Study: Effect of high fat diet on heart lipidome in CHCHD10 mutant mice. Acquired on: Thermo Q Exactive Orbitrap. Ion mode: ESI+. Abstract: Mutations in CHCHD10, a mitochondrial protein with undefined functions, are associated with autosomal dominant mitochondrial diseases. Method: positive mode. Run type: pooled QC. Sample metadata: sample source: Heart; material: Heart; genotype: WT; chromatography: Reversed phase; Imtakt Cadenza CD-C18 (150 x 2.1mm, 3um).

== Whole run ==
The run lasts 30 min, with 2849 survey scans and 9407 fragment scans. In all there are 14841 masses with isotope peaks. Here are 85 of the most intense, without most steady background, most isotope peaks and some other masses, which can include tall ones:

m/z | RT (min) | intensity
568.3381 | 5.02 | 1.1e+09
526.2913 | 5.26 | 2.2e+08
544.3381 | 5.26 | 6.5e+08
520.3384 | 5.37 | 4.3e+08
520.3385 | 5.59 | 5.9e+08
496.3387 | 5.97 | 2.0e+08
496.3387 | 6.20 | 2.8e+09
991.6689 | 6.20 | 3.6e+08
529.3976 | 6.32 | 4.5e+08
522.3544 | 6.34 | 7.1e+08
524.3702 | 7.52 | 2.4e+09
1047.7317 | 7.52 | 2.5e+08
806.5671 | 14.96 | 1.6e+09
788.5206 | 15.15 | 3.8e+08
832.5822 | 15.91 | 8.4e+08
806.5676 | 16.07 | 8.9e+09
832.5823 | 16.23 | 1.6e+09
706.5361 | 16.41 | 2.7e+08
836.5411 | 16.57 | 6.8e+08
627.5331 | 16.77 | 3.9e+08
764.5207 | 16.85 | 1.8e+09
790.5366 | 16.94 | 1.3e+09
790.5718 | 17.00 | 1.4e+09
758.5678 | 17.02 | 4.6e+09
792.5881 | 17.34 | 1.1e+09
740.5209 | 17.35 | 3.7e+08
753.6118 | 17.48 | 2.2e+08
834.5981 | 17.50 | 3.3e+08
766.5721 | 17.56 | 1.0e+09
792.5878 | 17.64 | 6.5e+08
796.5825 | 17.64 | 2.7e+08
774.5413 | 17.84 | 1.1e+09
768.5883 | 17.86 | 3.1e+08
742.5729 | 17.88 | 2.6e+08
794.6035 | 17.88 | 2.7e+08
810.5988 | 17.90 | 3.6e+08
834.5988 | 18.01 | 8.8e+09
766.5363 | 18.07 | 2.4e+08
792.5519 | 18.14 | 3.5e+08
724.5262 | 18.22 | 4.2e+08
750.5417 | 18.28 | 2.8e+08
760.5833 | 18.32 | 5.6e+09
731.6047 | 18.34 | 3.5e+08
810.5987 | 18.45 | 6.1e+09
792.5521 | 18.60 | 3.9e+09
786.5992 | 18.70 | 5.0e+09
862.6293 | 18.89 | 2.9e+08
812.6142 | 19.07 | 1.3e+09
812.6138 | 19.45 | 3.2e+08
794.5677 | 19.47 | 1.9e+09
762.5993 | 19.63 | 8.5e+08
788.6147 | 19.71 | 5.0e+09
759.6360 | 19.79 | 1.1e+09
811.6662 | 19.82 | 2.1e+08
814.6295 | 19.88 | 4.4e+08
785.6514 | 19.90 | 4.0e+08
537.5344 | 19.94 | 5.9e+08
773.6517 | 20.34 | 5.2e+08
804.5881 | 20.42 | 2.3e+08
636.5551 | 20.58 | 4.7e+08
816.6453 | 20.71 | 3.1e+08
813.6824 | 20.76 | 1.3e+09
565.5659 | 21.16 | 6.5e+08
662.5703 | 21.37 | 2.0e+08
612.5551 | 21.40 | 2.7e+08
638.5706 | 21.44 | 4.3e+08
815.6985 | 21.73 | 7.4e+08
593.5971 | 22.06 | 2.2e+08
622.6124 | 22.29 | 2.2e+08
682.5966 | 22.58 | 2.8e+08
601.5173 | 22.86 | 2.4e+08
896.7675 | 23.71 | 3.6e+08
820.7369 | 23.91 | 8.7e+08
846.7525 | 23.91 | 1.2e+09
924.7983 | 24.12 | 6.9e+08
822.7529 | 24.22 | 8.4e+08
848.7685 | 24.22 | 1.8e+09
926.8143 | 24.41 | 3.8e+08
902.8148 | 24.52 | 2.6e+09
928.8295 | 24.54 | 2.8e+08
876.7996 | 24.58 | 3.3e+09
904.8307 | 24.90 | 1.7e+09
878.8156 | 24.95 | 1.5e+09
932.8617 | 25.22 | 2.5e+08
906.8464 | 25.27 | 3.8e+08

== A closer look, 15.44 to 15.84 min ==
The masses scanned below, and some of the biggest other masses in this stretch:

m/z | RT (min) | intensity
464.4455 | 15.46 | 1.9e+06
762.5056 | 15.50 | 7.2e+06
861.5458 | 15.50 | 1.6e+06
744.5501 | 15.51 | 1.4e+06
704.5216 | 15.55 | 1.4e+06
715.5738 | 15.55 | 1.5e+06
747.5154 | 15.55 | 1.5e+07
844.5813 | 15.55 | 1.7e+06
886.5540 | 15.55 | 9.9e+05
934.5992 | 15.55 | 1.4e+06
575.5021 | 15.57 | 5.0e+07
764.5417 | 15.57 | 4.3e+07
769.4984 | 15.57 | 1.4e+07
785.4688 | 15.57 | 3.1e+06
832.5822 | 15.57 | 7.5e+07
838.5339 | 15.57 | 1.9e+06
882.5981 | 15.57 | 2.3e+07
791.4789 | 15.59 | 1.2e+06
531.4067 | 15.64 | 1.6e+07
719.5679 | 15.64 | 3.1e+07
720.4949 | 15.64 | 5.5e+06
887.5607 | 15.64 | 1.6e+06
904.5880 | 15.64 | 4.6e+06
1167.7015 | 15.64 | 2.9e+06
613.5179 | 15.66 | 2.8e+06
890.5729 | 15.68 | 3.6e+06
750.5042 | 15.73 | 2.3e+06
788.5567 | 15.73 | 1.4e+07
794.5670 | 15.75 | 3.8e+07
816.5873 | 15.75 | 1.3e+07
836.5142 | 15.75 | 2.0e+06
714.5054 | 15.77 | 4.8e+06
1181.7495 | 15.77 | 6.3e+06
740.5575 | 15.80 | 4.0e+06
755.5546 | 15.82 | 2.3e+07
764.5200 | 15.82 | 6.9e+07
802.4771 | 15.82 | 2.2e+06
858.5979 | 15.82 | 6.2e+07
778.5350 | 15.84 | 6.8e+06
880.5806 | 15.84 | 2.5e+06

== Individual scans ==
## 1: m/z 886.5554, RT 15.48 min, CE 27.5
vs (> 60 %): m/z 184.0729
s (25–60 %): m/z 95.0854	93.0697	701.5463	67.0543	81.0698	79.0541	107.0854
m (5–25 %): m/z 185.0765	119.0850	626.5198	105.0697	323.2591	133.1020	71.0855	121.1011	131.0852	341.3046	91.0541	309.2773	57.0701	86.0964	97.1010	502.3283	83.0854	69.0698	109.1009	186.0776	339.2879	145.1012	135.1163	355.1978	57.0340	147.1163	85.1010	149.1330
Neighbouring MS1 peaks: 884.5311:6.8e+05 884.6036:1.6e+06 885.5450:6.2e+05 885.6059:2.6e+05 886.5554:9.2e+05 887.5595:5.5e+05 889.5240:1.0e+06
Lipid: PS 44:9 (C50H80NO10P, [M+H]+).
Fragment ions: 57.0340 = C3H5O+ | 57.0701 = C4H9+ | 67.0543 = C5H7+ | 69.0698 = C5H9+ | 71.0855 = C5H11+ | 79.0541 = C6H7+ | 81.0698 = C6H9+ | 83.0854 = C6H11+ | 85.1010 = C6H13+ | 91.0541 = C7H7+ | 93.0697 = C7H9+ | 95.0854 = C7H11+ | 97.1010 = C7H13+ | 105.0697 = C8H9+ | 107.0854 = C8H11+ | 109.1009 = C8H13+ | 119.0850 = C9H11+ | 121.1011 = C9H13+ | 131.0852 = C10H11+ | 135.1163 = C10H15+ | 145.1012 = C11H13+ | 147.1163 = C11H15+ | 149.1330 = C11H17+ | 309.2773 = C20H37O2+ | 339.2879 = C21H39O3+ | 341.3046 = C21H41O3+ | 502.3283 = C26H49NO6P+

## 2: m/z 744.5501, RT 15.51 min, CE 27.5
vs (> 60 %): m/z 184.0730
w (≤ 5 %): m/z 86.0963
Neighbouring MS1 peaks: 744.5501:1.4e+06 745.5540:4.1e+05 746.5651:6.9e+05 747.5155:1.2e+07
Ion C41H79NO8P+, likely [M+H]+ of C41H78NO8P; structure open. Confidence 0.89. Likely class: Glycerophospholipids.

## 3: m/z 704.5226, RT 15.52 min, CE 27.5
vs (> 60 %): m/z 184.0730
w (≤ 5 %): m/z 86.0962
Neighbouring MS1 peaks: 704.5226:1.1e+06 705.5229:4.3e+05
Ion C38H75NO8P+, likely [M+H]+ of C38H74NO8P; structure open. Confidence 0.96. Likely class: Glycerophospholipids.

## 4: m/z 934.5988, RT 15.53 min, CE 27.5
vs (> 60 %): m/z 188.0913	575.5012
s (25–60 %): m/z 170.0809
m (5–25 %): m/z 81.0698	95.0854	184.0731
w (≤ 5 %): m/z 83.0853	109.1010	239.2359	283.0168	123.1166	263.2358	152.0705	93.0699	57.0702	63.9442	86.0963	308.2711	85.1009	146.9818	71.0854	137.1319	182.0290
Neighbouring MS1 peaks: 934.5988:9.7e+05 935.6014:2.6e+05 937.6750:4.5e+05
Fragments with one fitting formula: 170.0809 C8H12NO3+, 95.0854 C7H11+, 81.0698 C6H9+.

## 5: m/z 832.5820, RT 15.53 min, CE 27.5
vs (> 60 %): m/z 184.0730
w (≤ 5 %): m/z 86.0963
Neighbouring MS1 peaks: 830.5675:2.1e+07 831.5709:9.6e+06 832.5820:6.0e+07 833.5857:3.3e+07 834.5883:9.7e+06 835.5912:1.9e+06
Ion C48H83NO8P+, likely [M+H]+ of C48H82NO8P; structure open. Confidence 0.99. Likely class: Glycerophospholipids.
Fragment ions: 86.0963 = C5H12N+

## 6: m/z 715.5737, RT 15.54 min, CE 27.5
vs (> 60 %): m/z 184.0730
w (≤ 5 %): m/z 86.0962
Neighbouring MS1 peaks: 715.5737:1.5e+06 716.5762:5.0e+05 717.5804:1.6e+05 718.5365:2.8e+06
Probably SM 35:2;O2, C40H79N2O6P, as [M+H]+. Confidence 0.89.

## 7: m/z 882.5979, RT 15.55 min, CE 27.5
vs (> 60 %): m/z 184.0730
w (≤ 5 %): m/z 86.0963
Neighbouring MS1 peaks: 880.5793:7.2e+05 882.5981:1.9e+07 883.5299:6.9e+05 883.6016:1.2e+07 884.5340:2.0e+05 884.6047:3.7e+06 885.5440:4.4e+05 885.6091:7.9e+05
Probably PC 44:10, C52H84NO8P, as [M+H]+. Confidence 0.89.
Fragment ions: 86.0963 = C5H12N+

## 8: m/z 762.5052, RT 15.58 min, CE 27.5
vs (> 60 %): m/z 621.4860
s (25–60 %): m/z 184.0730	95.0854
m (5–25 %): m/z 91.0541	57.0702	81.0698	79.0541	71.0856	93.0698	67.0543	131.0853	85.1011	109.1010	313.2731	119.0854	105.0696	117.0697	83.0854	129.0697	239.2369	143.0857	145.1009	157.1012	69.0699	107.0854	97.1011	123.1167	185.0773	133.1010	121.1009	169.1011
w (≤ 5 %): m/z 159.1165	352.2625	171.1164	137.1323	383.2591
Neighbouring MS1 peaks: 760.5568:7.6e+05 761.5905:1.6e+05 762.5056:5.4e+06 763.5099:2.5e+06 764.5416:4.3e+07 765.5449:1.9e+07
Composition C43H73NO8P+; not identified further. Confidence 0.96.
Fragment ions: 57.0702 = C4H9+ | 67.0543 = C5H7+ | 69.0699 = C5H9+ | 71.0856 = C5H11+ | 79.0541 = C6H7+ | 81.0698 = C6H9+ | 83.0854 = C6H11+ | 85.1011 = C6H13+ | 91.0541 = C7H7+ | 93.0698 = C7H9+ | 95.0854 = C7H11+ | 97.1011 = C7H13+ | 105.0696 = C8H9+ | 107.0854 = C8H11+ | 109.1010 = C8H13+ | 117.0697 = C9H9+ | 119.0854 = C9H11+ | 121.1009 = C9H13+ | 123.1167 = C9H15+ | 129.0697 = C10H9+ | 131.0853 = C10H11+ | 133.1010 = C10H13+ | 137.1323 = C10H17+ | 143.0857 = C11H11+ | 145.1009 = C11H13+ | 157.1012 = C12H13+ | 159.1165 = C12H15+ | 169.1011 = C13H13+ | 171.1164 = C13H15+ | 239.2369 = C16H31O+ | 313.2731 = C19H37O3+ | 352.2625 = C24H34NO+ | 621.4860 = C41H65O4+

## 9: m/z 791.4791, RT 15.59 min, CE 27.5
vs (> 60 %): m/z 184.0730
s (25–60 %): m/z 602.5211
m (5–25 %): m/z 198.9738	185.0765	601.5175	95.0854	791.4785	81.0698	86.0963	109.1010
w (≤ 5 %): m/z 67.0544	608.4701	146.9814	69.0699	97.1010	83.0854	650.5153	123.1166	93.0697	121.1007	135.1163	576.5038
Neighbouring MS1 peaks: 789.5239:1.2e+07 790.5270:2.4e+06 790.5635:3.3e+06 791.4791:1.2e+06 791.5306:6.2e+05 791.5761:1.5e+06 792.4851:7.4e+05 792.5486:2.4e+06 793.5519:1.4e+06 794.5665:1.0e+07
Fragments with one fitting formula: 109.1010 C8H13+, 95.0854 C7H11+, 86.0963 C5H12N+, 81.0698 C6H9+. The spectrum may be mixed.

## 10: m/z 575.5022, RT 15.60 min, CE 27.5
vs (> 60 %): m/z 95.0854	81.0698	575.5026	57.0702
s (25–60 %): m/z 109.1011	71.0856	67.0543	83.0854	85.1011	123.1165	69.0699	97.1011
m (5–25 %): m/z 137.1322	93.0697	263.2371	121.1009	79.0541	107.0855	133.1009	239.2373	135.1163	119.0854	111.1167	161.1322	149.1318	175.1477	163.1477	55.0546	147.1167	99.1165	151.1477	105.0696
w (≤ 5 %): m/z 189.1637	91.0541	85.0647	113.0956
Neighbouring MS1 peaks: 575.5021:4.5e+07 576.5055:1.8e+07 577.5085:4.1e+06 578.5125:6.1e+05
Composition C37H67O4+; not identified further. Confidence 1.00. Likely class: Glycerolipids.
Fragment ions: 55.0546 = C4H7+ | 57.0702 = C4H9+ | 67.0543 = C5H7+ | 69.0699 = C5H9+ | 71.0856 = C5H11+ | 79.0541 = C6H7+ | 81.0698 = C6H9+ | 83.0854 = C6H11+ | 85.1011 = C6H13+ | 93.0697 = C7H9+ | 95.0854 = C7H11+ | 97.1011 = C7H13+ | 99.1165 = C7H15+ | 105.0696 = C8H9+ | 107.0855 = C8H11+ | 109.1011 = C8H13+ | 111.1167 = C8H15+ | 119.0854 = C9H11+ | 121.1009 = C9H13+ | 123.1165 = C9H15+ | 133.1009 = C10H13+ | 135.1163 = C10H15+ | 137.1322 = C10H17+ | 147.1167 = C11H15+ | 149.1318 = C11H17+ | 151.1477 = C11H19+ | 161.1322 = C12H17+ | 163.1477 = C12H19+ | 175.1477 = C13H19+ | 239.2373 = C16H31O+ | 263.2371 = C18H31O+ | 575.5026 = C37H67O4+ (precursor)

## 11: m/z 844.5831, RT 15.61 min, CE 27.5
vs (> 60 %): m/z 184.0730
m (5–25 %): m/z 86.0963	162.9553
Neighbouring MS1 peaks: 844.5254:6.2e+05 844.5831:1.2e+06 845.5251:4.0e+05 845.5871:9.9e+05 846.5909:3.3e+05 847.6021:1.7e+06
Composition C47H84NNaO8P+; not identified further. Confidence 0.91. Likely class: Glycerophospholipids. Another ion of the same compound would help confirm this.
Fragment ions: 86.0963 = C5H12N+

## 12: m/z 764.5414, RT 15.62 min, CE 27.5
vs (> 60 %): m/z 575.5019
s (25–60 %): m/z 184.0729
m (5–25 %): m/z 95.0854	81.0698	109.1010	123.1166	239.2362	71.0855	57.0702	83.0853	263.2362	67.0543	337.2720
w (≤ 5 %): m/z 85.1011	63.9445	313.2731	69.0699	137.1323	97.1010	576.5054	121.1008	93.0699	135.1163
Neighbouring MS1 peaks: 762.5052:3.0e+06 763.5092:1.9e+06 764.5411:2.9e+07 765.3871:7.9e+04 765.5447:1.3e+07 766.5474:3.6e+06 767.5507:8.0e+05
phosphatidylglycerol (or its isomer BMP); PG 34:2; C40H75O10P; [M+NH4]+.
Fragment ions: 57.0702 = C4H9+ | 67.0543 = C5H7+ | 71.0855 = C5H11+ | 81.0698 = C6H9+ | 83.0853 = C6H11+ | 85.1011 = C6H13+ | 95.0854 = C7H11+ | 109.1010 = C8H13+ | 123.1166 = C9H15+ | 239.2362 = C16H31O+ | 263.2362 = C18H31O+ | 337.2720 = C21H37O3+ | 575.5019 = C37H67O4+

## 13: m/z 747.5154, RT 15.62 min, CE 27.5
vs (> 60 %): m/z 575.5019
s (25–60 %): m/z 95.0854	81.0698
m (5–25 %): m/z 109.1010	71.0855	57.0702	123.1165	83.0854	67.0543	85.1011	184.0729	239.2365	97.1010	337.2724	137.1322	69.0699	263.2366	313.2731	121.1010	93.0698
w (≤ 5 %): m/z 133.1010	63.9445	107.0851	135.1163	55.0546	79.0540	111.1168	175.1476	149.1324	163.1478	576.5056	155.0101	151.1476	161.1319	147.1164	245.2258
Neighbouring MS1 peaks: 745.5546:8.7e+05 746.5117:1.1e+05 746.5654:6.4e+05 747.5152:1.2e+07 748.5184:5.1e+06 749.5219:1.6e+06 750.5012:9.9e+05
Appears at about the same time as scan 12, and the two masses fit one molecule, C40H75O10P, as [M+NH4]+ there and [M+H]+ here. That would make the ion C40H76O10P+.
Fragment ions: 57.0702 = C4H9+ | 67.0543 = C5H7+ | 69.0699 = C5H9+ | 71.0855 = C5H11+ | 81.0698 = C6H9+ | 83.0854 = C6H11+ | 85.1011 = C6H13+ | 93.0698 = C7H9+ | 95.0854 = C7H11+ | 97.1010 = C7H13+ | 109.1010 = C8H13+ | 121.1010 = C9H13+ | 123.1165 = C9H15+ | 133.1010 = C10H13+ | 137.1322 = C10H17+ | 239.2365 = C16H31O+ | 263.2366 = C18H31O+ | 313.2731 = C19H37O3+ | 337.2724 = C21H37O3+ | 575.5019 = C37H67O4+

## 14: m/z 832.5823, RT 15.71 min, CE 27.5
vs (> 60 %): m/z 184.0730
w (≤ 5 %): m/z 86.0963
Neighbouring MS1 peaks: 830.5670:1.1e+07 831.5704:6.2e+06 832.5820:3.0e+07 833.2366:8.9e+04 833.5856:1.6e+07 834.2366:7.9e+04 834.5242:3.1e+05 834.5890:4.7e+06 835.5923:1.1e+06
Ion C48H83NO8P+, likely [M+H]+ of C48H82NO8P; structure open. Confidence 0.99. Likely class: Glycerophospholipids.

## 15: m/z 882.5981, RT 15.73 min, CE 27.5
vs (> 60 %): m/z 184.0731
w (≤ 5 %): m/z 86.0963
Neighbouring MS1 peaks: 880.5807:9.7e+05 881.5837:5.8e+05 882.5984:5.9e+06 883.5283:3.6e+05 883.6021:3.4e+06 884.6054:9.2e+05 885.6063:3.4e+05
Ion C52H85NO8P+, likely [M+H]+ of C52H84NO8P; structure open. Confidence 0.95. Likely class: Glycerophospholipids.
Fragment ions: 86.0963 = C5H12N+

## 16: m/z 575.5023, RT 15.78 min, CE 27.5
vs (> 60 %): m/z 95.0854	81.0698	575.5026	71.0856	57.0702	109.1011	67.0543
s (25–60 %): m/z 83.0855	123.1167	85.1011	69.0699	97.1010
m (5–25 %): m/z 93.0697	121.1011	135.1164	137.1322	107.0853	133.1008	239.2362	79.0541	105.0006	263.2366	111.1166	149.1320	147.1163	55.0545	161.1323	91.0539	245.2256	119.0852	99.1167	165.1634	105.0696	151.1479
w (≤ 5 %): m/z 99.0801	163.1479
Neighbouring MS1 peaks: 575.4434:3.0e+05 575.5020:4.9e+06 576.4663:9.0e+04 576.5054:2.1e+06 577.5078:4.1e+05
Elutes with scan 12, whose fragments include this mass, so it may be a piece formed before the scan. Going by this scan only: Composition C37H67O4+; not identified further. Confidence 1.00. Likely class: Glycerolipids.
Fragment ions: 55.0545 = C4H7+ | 57.0702 = C4H9+ | 67.0543 = C5H7+ | 69.0699 = C5H9+ | 71.0856 = C5H11+ | 79.0541 = C6H7+ | 81.0698 = C6H9+ | 83.0855 = C6H11+ | 85.1011 = C6H13+ | 91.0539 = C7H7+ | 93.0697 = C7H9+ | 95.0854 = C7H11+ | 97.1010 = C7H13+ | 99.1167 = C7H15+ | 105.0696 = C8H9+ | 107.0853 = C8H11+ | 109.1011 = C8H13+ | 111.1166 = C8H15+ | 119.0852 = C9H11+ | 121.1011 = C9H13+ | 123.1167 = C9H15+ | 133.1008 = C10H13+ | 135.1164 = C10H15+ | 137.1322 = C10H17+ | 147.1163 = C11H15+ | 149.1320 = C11H17+ | 151.1479 = C11H19+ | 161.1323 = C12H17+ | 165.1634 = C12H21+ | 239.2362 = C16H31O+ | 245.2256 = C18H29+ | 263.2366 = C18H31O+ | 575.5026 = C37H67O4+ (precursor)

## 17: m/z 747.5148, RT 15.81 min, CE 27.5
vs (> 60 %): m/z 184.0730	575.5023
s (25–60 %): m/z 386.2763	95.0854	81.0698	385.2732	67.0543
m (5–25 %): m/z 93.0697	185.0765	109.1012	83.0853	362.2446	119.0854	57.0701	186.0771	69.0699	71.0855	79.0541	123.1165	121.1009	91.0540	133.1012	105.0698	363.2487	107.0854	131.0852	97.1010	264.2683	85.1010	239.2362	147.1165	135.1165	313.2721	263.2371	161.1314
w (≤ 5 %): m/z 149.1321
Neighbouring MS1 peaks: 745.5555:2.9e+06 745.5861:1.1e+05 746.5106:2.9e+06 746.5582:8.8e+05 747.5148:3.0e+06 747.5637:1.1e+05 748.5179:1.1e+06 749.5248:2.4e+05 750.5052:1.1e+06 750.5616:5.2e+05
Comes out with scan 12, and together they fit one molecule, C40H75O10P, as [M+NH4]+ there and [M+H]+ here. Going by this scan only: Fragments with one fitting formula: 147.1165 C11H15+, 135.1165 C10H15+, 133.1012 C10H13+, 131.0852 C10H11+, 123.1165 C9H15+, 121.1009 C9H13+, 119.0854 C9H11+, 109.1012 C8H13+, 107.0854 C8H11+, 105.0698 C8H9+, 97.1010 C7H13+, 95.0854 C7H11+, 93.0697 C7H9+, 91.0540 C7H7+, 85.1010 C6H13+, 83.0853 C6H11+, 81.0698 C6H9+, 79.0541 C6H7+, 71.0855 C5H11+, 69.0699 C5H9+, 67.0543 C5H7+, 57.0701 C4H9+. Tentative formulas, best first: C42H71N2O9+, score 0.20.

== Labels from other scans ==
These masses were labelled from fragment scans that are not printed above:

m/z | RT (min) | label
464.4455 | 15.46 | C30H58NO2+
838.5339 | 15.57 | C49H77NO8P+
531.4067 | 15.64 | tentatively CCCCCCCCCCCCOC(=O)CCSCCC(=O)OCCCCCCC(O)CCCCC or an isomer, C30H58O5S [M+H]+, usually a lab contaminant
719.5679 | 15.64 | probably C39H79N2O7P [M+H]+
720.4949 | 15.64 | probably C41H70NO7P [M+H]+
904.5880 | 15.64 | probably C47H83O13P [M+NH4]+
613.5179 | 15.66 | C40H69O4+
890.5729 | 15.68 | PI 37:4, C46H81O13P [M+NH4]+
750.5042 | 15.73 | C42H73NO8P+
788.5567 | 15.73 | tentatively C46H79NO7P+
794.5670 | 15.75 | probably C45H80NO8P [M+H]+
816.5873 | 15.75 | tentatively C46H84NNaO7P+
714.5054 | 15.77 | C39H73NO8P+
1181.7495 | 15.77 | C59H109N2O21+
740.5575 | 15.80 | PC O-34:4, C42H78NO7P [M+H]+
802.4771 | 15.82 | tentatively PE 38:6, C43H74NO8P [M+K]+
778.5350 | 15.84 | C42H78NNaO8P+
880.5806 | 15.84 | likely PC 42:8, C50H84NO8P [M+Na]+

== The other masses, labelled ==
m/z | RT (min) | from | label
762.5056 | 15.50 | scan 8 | C43H73NO8P+
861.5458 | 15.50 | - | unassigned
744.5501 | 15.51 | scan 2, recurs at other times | probably C41H78NO8P [M+H]+ (perhaps background, or a peak's tail)
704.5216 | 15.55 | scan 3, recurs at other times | probably C38H74NO8P [M+H]+ (perhaps background, or a peak's tail)
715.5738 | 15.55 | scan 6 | likely SM 35:2;O2, C40H79N2O6P [M+H]+
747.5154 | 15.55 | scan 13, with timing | probably [M+H]+ of the molecule that gives 764.5417 (PG 34:2 or its isomer BMP)
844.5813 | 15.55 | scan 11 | probably C47H84NNaO8P+
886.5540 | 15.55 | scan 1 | PS 44:9, C50H80NO10P [M+H]+
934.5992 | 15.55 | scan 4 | unassigned
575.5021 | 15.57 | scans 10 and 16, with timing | C37H67O4+, probably an in-source fragment of the molecule that gives 764.5417 (PG 34:2 or its isomer BMP)
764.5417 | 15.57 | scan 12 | PG 34:2 or its isomer BMP, C40H75O10P [M+NH4]+
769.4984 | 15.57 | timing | probably [M+Na]+ of the molecule that gives 764.5417 (PG 34:2 or its isomer BMP)
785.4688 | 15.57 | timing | probably [M+K]+ of the molecule that gives 764.5417 (PG 34:2 or its isomer BMP)
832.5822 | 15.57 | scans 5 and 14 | probably C48H82NO8P [M+H]+
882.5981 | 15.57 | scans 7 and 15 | likely PC 44:10, C52H84NO8P [M+H]+
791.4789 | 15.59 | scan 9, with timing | probably [M+2Na-H]+ of the molecule that gives 764.5417 (PG 34:2 or its isomer BMP)
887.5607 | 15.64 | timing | probably [M+H]+ of the molecule that gives 904.5880 (C47H83O13P)
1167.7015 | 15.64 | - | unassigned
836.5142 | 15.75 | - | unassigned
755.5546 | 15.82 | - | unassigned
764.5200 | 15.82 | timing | probably [M+H]+ of the molecule that gives 802.4771 (tentatively PE 38:6)
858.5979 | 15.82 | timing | probably [M+H]+ of the molecule that gives 880.5806 (likely PC 42:8)

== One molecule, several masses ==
- At 15.57 min, 6 masses probably come from one molecule, PG 34:2 or its isomer BMP (C40H75O10P): 764.5417 [M+NH4]+, 747.5154 [M+H]+, 769.4984 [M+Na]+, 785.4688 [M+K]+, 791.4789 [M+2Na-H]+ and 575.5021 fragment.
- At 15.64 min, 2 masses probably come from one molecule, C47H83O13P: 904.5880 [M+NH4]+ and 887.5607 [M+H]+.
- At 15.82 min, 2 masses probably come from one molecule, tentatively PE 38:6 (C43H74NO8P): 802.4771 [M+K]+ and 764.5200 [M+H]+.
- At 15.84 min, 2 masses probably come from one molecule, likely PC 42:8 (C50H84NO8P): 880.5806 [M+Na]+ and 858.5979 [M+H]+.